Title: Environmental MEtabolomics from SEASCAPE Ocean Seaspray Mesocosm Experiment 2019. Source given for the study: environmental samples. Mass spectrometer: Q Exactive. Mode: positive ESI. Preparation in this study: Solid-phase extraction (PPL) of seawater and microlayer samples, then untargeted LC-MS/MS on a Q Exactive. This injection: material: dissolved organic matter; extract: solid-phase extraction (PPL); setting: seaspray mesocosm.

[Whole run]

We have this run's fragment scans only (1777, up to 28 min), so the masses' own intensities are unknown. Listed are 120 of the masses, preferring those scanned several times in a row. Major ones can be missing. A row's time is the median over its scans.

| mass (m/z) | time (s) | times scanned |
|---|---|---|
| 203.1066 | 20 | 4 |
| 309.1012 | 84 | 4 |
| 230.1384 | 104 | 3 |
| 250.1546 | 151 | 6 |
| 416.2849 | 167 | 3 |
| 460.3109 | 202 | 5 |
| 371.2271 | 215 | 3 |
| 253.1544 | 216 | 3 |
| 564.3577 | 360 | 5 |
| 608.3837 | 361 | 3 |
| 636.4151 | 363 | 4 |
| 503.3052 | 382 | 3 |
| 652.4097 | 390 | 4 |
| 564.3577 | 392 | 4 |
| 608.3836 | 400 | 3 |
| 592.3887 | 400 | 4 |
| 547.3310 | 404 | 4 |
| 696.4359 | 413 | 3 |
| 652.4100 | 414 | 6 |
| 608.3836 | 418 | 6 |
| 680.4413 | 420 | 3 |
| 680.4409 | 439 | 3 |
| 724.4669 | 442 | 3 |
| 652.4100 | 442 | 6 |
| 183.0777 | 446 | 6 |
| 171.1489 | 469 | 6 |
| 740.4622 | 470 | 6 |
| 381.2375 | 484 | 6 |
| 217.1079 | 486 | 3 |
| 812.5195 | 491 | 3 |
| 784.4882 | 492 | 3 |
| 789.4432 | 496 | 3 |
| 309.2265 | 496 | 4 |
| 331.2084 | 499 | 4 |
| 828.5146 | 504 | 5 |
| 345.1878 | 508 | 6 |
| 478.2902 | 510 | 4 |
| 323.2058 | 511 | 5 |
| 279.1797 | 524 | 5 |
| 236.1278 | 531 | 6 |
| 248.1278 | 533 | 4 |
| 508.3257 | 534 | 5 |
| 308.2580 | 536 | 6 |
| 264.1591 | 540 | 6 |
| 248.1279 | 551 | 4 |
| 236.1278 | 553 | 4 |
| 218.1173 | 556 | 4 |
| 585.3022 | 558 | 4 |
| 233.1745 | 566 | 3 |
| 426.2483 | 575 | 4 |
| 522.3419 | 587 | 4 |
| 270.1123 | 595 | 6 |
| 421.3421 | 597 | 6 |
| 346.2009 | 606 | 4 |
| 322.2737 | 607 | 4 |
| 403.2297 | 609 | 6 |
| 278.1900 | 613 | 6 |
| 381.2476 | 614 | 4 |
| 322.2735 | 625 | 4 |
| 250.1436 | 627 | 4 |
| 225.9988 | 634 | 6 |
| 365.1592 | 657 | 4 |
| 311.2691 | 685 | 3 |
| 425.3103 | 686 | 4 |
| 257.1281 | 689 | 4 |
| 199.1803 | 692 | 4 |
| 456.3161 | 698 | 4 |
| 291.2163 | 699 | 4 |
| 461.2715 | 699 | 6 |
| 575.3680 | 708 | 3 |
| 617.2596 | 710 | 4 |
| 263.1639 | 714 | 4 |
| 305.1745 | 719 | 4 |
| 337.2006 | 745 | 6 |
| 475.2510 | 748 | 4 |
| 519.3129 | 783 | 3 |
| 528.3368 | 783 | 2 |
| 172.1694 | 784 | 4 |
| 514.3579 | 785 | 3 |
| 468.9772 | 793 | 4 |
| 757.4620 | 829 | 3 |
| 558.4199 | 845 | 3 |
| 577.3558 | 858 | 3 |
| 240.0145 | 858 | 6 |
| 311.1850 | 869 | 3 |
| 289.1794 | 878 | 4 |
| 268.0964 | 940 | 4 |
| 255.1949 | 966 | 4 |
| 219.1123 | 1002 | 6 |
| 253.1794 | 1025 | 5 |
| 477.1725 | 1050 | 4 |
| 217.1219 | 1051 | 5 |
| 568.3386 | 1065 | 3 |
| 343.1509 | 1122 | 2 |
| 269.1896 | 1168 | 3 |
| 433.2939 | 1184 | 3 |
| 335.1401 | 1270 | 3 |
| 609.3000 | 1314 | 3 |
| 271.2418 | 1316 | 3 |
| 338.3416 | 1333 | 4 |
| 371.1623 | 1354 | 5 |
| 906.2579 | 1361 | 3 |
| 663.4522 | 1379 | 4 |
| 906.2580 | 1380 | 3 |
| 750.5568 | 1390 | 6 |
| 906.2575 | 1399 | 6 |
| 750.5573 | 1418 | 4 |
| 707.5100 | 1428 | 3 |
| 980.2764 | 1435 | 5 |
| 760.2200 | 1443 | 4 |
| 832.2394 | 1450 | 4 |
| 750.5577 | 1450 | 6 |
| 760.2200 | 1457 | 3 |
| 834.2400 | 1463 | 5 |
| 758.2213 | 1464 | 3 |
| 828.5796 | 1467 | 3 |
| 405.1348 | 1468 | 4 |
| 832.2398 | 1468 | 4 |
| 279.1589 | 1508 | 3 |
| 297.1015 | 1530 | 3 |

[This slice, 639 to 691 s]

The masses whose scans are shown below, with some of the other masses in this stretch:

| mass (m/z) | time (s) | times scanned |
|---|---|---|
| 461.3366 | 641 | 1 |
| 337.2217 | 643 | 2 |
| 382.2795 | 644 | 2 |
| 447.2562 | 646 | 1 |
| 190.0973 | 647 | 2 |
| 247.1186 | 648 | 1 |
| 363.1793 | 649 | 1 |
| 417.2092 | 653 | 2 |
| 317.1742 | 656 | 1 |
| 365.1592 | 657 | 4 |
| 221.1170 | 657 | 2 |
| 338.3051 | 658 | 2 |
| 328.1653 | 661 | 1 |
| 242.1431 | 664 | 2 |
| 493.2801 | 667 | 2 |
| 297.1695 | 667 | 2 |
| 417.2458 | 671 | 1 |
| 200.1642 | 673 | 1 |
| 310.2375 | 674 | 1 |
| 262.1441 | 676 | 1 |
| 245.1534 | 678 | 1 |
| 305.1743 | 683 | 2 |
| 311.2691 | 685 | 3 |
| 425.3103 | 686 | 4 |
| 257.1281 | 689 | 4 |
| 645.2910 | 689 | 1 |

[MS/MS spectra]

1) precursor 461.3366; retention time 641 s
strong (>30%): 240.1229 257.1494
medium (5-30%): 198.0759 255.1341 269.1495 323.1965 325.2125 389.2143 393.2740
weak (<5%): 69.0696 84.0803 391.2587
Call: Precursor loses C5H8 to 393.2740. Ranked ion formulas (unconfirmed): C27H45N2O4+, score 0.68. If right, neutral C27H44N2O4, [M+H]+. Assuming C27H45N2O4+: assigned product ions: 393.2740 C22H37N2O4+, 391.2587 C22H35N2O4+, 323.1965 C17H27N2O4+, 269.1495 C13H21N2O4+, 257.1494 C12H21N2O4+, 255.1341 C12H19N2O4+, 240.1229 C12H18NO4+, 198.0759 C9H12NO4+.

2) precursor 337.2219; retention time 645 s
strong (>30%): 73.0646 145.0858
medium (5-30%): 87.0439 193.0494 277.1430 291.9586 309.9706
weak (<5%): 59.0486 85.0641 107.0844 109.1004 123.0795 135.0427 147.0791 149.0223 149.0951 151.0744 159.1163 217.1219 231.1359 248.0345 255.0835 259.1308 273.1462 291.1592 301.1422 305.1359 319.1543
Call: Tentative composition C16H33O7+.
Peak formulas, by exact mass:
m/z 59.0486 C3H7O+
m/z 73.0646 C4H9O+
m/z 87.0439 C4H7O2+
m/z 107.0844 C8H11+
m/z 145.0858 C7H13O3+

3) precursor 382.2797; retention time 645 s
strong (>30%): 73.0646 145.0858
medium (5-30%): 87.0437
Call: Ion C18H40NO7+, likely [M+NH4]+ of C18H36O7; structure open.
Peak formulas, by exact mass:
m/z 73.0646 C4H9O+
m/z 87.0437 C4H7O2+
m/z 145.0858 C7H13O3+

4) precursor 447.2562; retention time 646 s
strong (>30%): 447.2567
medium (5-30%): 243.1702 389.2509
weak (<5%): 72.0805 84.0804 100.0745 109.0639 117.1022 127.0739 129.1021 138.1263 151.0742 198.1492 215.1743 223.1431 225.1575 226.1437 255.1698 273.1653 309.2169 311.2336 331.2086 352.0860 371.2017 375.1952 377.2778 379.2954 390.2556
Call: Fragments with one fitting formula: 129.1021 C6H13N2O+, 117.1022 C5H13N2O+, 84.0804 C5H10N+, 72.0805 C4H10N+.

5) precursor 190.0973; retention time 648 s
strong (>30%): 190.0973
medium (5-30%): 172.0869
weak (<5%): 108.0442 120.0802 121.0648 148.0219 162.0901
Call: Ion formula C10H12N3O+; adduct and structure open.
Peak formulas, by exact mass:
m/z 108.0442 C6H6NO+ loss of C4H6N2
m/z 120.0802 C8H10N+ loss of C2H2N2O
m/z 121.0648 C8H9O+ loss of C2H3N3
m/z 172.0869 C10H10N3+ loss of H2O
m/z 190.0973 C10H12N3O+ precursor

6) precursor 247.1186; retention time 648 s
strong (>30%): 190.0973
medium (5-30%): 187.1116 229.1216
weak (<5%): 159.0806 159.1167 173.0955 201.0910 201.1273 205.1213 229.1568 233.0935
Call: Ion C12H15N4O2+, likely [M+H]+ of C12H14N4O2; structure open.
Peak formulas, by exact mass:
m/z 190.0973 C10H12N3O+ loss of C2H3NO

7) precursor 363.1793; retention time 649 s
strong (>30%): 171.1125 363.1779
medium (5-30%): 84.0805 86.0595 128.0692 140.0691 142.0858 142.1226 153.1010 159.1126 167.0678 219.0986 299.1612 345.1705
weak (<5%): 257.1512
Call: Fragments with one fitting formula: 171.1125 C8H15N2O2+, 159.1126 C7H15N2O2+, 142.1226 C8H16NO+, 142.0858 C7H12NO2+, 86.0595 C4H8NO+, 84.0805 C5H10N+. Possible markers: 84.0805 (lysine or pipecolate immonium).

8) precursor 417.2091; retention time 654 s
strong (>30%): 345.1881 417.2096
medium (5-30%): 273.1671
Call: Ion C18H34NaO9+, likely [M+Na]+ of C18H34O9; structure open.
Chance of each structure for C18H34O9 [M+Na]+:
C=CCOCCOCCOCCOCCOCCOCCOCCC(=O)O 18%
none of these 82%
Peak formulas, by exact mass:
m/z 273.1671 C12H26NaO5+
m/z 345.1881 C15H30NaO7+ loss of C3H4O2
m/z 417.2096 C18H34NaO9+ precursor

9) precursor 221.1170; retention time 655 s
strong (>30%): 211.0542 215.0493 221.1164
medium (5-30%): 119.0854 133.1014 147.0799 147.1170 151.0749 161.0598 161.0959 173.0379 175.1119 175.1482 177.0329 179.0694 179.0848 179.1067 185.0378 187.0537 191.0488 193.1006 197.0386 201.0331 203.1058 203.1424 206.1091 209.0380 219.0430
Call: Tentative composition C13H17O3+.

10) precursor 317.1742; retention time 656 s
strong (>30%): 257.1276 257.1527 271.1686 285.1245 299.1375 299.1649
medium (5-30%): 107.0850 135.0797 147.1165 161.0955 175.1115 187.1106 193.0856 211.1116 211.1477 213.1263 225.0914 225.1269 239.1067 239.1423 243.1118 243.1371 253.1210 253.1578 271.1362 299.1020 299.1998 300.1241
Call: Ion formula C19H25O4+; adduct and structure open.
Peak formulas, by exact mass:
m/z 107.0850 C8H11+
m/z 135.0797 C9H11O+
m/z 147.1165 C11H15+
m/z 161.0955 C11H13O+
m/z 175.1115 C12H15O+
m/z 187.1106 C13H15O+
m/z 193.0856 C11H13O3+
m/z 211.1116 C15H15O+
m/z 211.1477 C16H19+
m/z 213.1263 C15H17O+
m/z 225.1269 C16H17O+ loss of C3H8O3
m/z 239.1067 C16H15O2+
m/z 239.1423 C17H19O+ loss of C2H6O3
m/z 243.1371 C16H19O2+ loss of C3H6O2
m/z 253.1210 C17H17O2+
m/z 253.1578 C18H21O+ loss of CH2O2 + H2O
m/z 257.1527 C17H21O2+ loss of C2H4O2
m/z 271.1686 C18H23O2+ loss of CH2O2

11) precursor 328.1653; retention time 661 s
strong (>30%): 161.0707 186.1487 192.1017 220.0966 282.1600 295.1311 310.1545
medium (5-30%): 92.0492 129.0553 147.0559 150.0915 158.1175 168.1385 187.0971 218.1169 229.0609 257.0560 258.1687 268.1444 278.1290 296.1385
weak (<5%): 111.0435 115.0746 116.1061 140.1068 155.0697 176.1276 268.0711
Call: Ion C18H22N3O3+, likely [M+H]+ of C18H21N3O3; structure open.
Peak formulas, by exact mass:
m/z 92.0492 C6H6N+
m/z 115.0746 C6H11O2+
m/z 116.1061 C6H14NO+
m/z 129.0553 C6H9O3+
m/z 140.1068 C8H14NO+
m/z 147.0559 C8H7N2O+
m/z 150.0915 C9H12NO+
m/z 158.1175 C8H16NO2+
m/z 161.0707 C9H9N2O+
m/z 168.1385 C10H18NO+
m/z 192.1017 C11H14NO2+
m/z 218.1169 C13H16NO2+
m/z 220.0966 C12H14NO3+
m/z 229.0609 C12H9N2O3+ loss of C6H13N
m/z 268.1444 C16H18N3O+ loss of C2H4O2
m/z 278.1290 C17H16N3O+
m/z 282.1600 C17H20N3O+ loss of CH2O2
m/z 295.1311 C17H17N3O2+•
m/z 296.1385 C17H18N3O2+ loss of CH4O
m/z 310.1545 C18H20N3O2+ loss of H2O

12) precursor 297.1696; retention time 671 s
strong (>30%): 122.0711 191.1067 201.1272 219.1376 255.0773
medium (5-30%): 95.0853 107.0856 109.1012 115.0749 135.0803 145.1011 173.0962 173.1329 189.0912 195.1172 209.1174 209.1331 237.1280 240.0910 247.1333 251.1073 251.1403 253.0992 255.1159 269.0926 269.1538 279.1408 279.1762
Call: Tentative composition C16H25O5+.

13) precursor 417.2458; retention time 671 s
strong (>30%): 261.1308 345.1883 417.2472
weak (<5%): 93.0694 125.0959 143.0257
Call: Ion C19H38NaO8+, likely [M+Na]+ of C19H38O8; structure open.
Peak formulas, by exact mass:
m/z 261.1308 C10H22NaO6+
m/z 345.1883 C15H30NaO7+ loss of C4H8O
m/z 417.2472 C19H38NaO8+ precursor

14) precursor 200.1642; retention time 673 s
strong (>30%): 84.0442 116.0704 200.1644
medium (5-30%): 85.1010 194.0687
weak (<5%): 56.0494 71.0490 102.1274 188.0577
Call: Ion C11H22NO2+, likely [M+H]+ of C11H21NO2; structure open.
Peak formulas, by exact mass:
m/z 56.0494 C3H6N+
m/z 84.0442 C4H6NO+
m/z 85.1010 C6H13+
m/z 116.0704 C5H10NO2+ loss of C6H12
m/z 200.1644 C11H22NO2+ precursor

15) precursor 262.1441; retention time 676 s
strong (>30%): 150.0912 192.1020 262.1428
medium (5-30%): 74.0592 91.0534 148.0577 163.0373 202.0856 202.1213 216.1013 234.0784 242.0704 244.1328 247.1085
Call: Tentative composition C15H20NO3+. This scan alone may not settle the call.
Chance of each structure for C15H19NO3 [M+H]+:
methyl 2-(cyclohexylcarbamoyl)benzoate, COC(=O)c1ccccc1C(=O)NC1CCCCC1 43%
none of these 57%
Peak formulas, by exact mass:
m/z 74.0592 C3H8NO+
m/z 91.0534 C7H7+
m/z 150.0912 C9H12NO+
m/z 192.1020 C11H14NO2+ loss of C4H6O
m/z 202.0856 C12H12NO2+ loss of C3H8O
m/z 202.1213 C13H16NO+ loss of C2H4O2
m/z 216.1013 C13H14NO2+ loss of C2H6O
m/z 244.1328 C15H18NO2+ loss of H2O
m/z 262.1428 C15H20NO3+ precursor

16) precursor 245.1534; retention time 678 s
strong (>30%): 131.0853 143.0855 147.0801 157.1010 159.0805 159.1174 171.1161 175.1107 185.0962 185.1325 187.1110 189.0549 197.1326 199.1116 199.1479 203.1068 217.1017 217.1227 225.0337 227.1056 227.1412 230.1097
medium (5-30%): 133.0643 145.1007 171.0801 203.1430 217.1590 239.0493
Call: Precursor loses C3H6 to 203.1068, CH2O2 to 199.1479, C2H6O to 199.1116, C2H4O2 to 185.1325. Fragments with one fitting formula: 171.1161 C13H15+, 157.1010 C12H13+, 145.1007 C11H13+, 143.0855 C11H11+, 131.0853 C10H11+.

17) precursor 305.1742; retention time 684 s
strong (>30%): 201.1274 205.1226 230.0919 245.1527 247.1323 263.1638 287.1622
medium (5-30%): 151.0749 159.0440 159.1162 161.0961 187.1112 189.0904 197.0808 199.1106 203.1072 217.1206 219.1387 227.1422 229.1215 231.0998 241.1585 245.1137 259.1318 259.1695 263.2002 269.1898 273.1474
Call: Ion C18H25O4+, likely [M+H]+ of C18H24O4; structure open.
Peak formulas, by exact mass:
m/z 151.0749 C9H11O2+
m/z 159.0440 C10H7O2+
m/z 159.1162 C12H15+
m/z 161.0961 C11H13O+
m/z 187.1112 C13H15O+
m/z 189.0904 C12H13O2+
m/z 197.0808 C10H13O4+
m/z 199.1106 C14H15O+
m/z 201.1274 C14H17O+
m/z 205.1226 C13H17O2+
m/z 227.1422 C16H19O+ loss of C2H6O3
m/z 229.1215 C15H17O2+ loss of C3H8O2
m/z 241.1585 C17H21O+ loss of CH2O2 + H2O
m/z 245.1527 C16H21O2+ loss of C2H4O2
m/z 247.1323 C15H19O3+ loss of C3H6O
m/z 259.1318 C16H19O3+ loss of C2H6O
m/z 259.1695 C17H23O2+ loss of CH2O2
m/z 263.1638 C16H23O3+ loss of C2H2O
m/z 273.1474 C17H21O3+ loss of CH4O

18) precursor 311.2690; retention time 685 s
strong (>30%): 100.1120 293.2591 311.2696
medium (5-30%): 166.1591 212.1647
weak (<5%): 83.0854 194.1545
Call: Ion formula C18H35N2O2+; adduct and structure open.

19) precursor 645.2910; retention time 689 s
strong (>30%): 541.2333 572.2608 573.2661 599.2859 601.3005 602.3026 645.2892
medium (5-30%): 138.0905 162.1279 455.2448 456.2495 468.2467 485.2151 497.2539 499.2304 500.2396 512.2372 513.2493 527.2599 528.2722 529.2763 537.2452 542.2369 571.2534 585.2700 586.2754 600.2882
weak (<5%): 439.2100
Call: Ion C35H41N4O8+, likely [M+H]+ of C35H40N4O8; structure open. Class: Tetrapyrroles and derivatives.
Peak formulas, by exact mass:
m/z 138.0905 C8H12NO+
m/z 162.1279 C11H16N+
m/z 439.2100 C26H31O6+
m/z 455.2448 C30H33NO3+•
m/z 468.2467 C26H34N3O5+
m/z 485.2151 C27H33O8+
m/z 497.2539 C30H33N4O3+
m/z 499.2304 C28H35O8+
m/z 512.2372 C27H34N3O7+
m/z 513.2493 C30H33N4O4+
m/z 528.2722 C33H38NO5+
m/z 541.2333 C32H33N2O6+
m/z 571.2534 C32H35N4O6+ loss of C3H6O2
m/z 572.2608 C32H36N4O6+•
m/z 585.2700 C33H37N4O6+ loss of C2H4O2
m/z 599.2859 C34H39N4O6+ loss of CH2O2
m/z 601.3005 C34H41N4O6+ loss of CO2
m/z 645.2892 C35H41N4O8+ precursor

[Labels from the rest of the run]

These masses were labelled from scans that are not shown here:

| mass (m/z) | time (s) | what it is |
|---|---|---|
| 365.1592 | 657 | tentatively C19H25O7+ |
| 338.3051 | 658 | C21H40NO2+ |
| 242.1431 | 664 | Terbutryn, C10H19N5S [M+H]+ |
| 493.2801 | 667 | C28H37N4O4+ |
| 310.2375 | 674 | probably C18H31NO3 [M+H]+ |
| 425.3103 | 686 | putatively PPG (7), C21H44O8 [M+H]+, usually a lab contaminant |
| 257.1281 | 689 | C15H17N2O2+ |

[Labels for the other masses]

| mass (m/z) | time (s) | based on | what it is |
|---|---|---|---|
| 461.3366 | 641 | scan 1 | unknown |
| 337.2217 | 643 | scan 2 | tentatively C16H33O7+ |
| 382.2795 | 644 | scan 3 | probably C18H36O7 [M+NH4]+ |
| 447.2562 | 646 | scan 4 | unknown |
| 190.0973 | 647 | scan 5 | C10H12N3O+ |
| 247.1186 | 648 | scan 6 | probably C12H14N4O2 [M+H]+ |
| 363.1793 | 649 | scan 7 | unknown |
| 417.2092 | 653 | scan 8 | probably C18H34O9 [M+Na]+ |
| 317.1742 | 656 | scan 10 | C19H25O4+ |
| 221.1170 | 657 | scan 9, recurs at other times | tentatively C13H17O3+ (perhaps background, or a peak's tail) |
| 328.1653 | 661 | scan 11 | probably C18H21N3O3 [M+H]+ |
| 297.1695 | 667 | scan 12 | tentatively C16H25O5+ |
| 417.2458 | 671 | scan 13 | probably C19H38O8 [M+Na]+ |
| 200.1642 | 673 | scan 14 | probably C11H21NO2 [M+H]+ |
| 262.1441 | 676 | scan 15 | tentatively C15H20NO3+ |
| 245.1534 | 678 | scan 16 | unknown |
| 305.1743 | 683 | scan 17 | probably C18H24O4 [M+H]+ |
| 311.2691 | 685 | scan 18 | probably C18H35N2O2+ |
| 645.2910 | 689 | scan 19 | probably C35H40N4O8 [M+H]+ |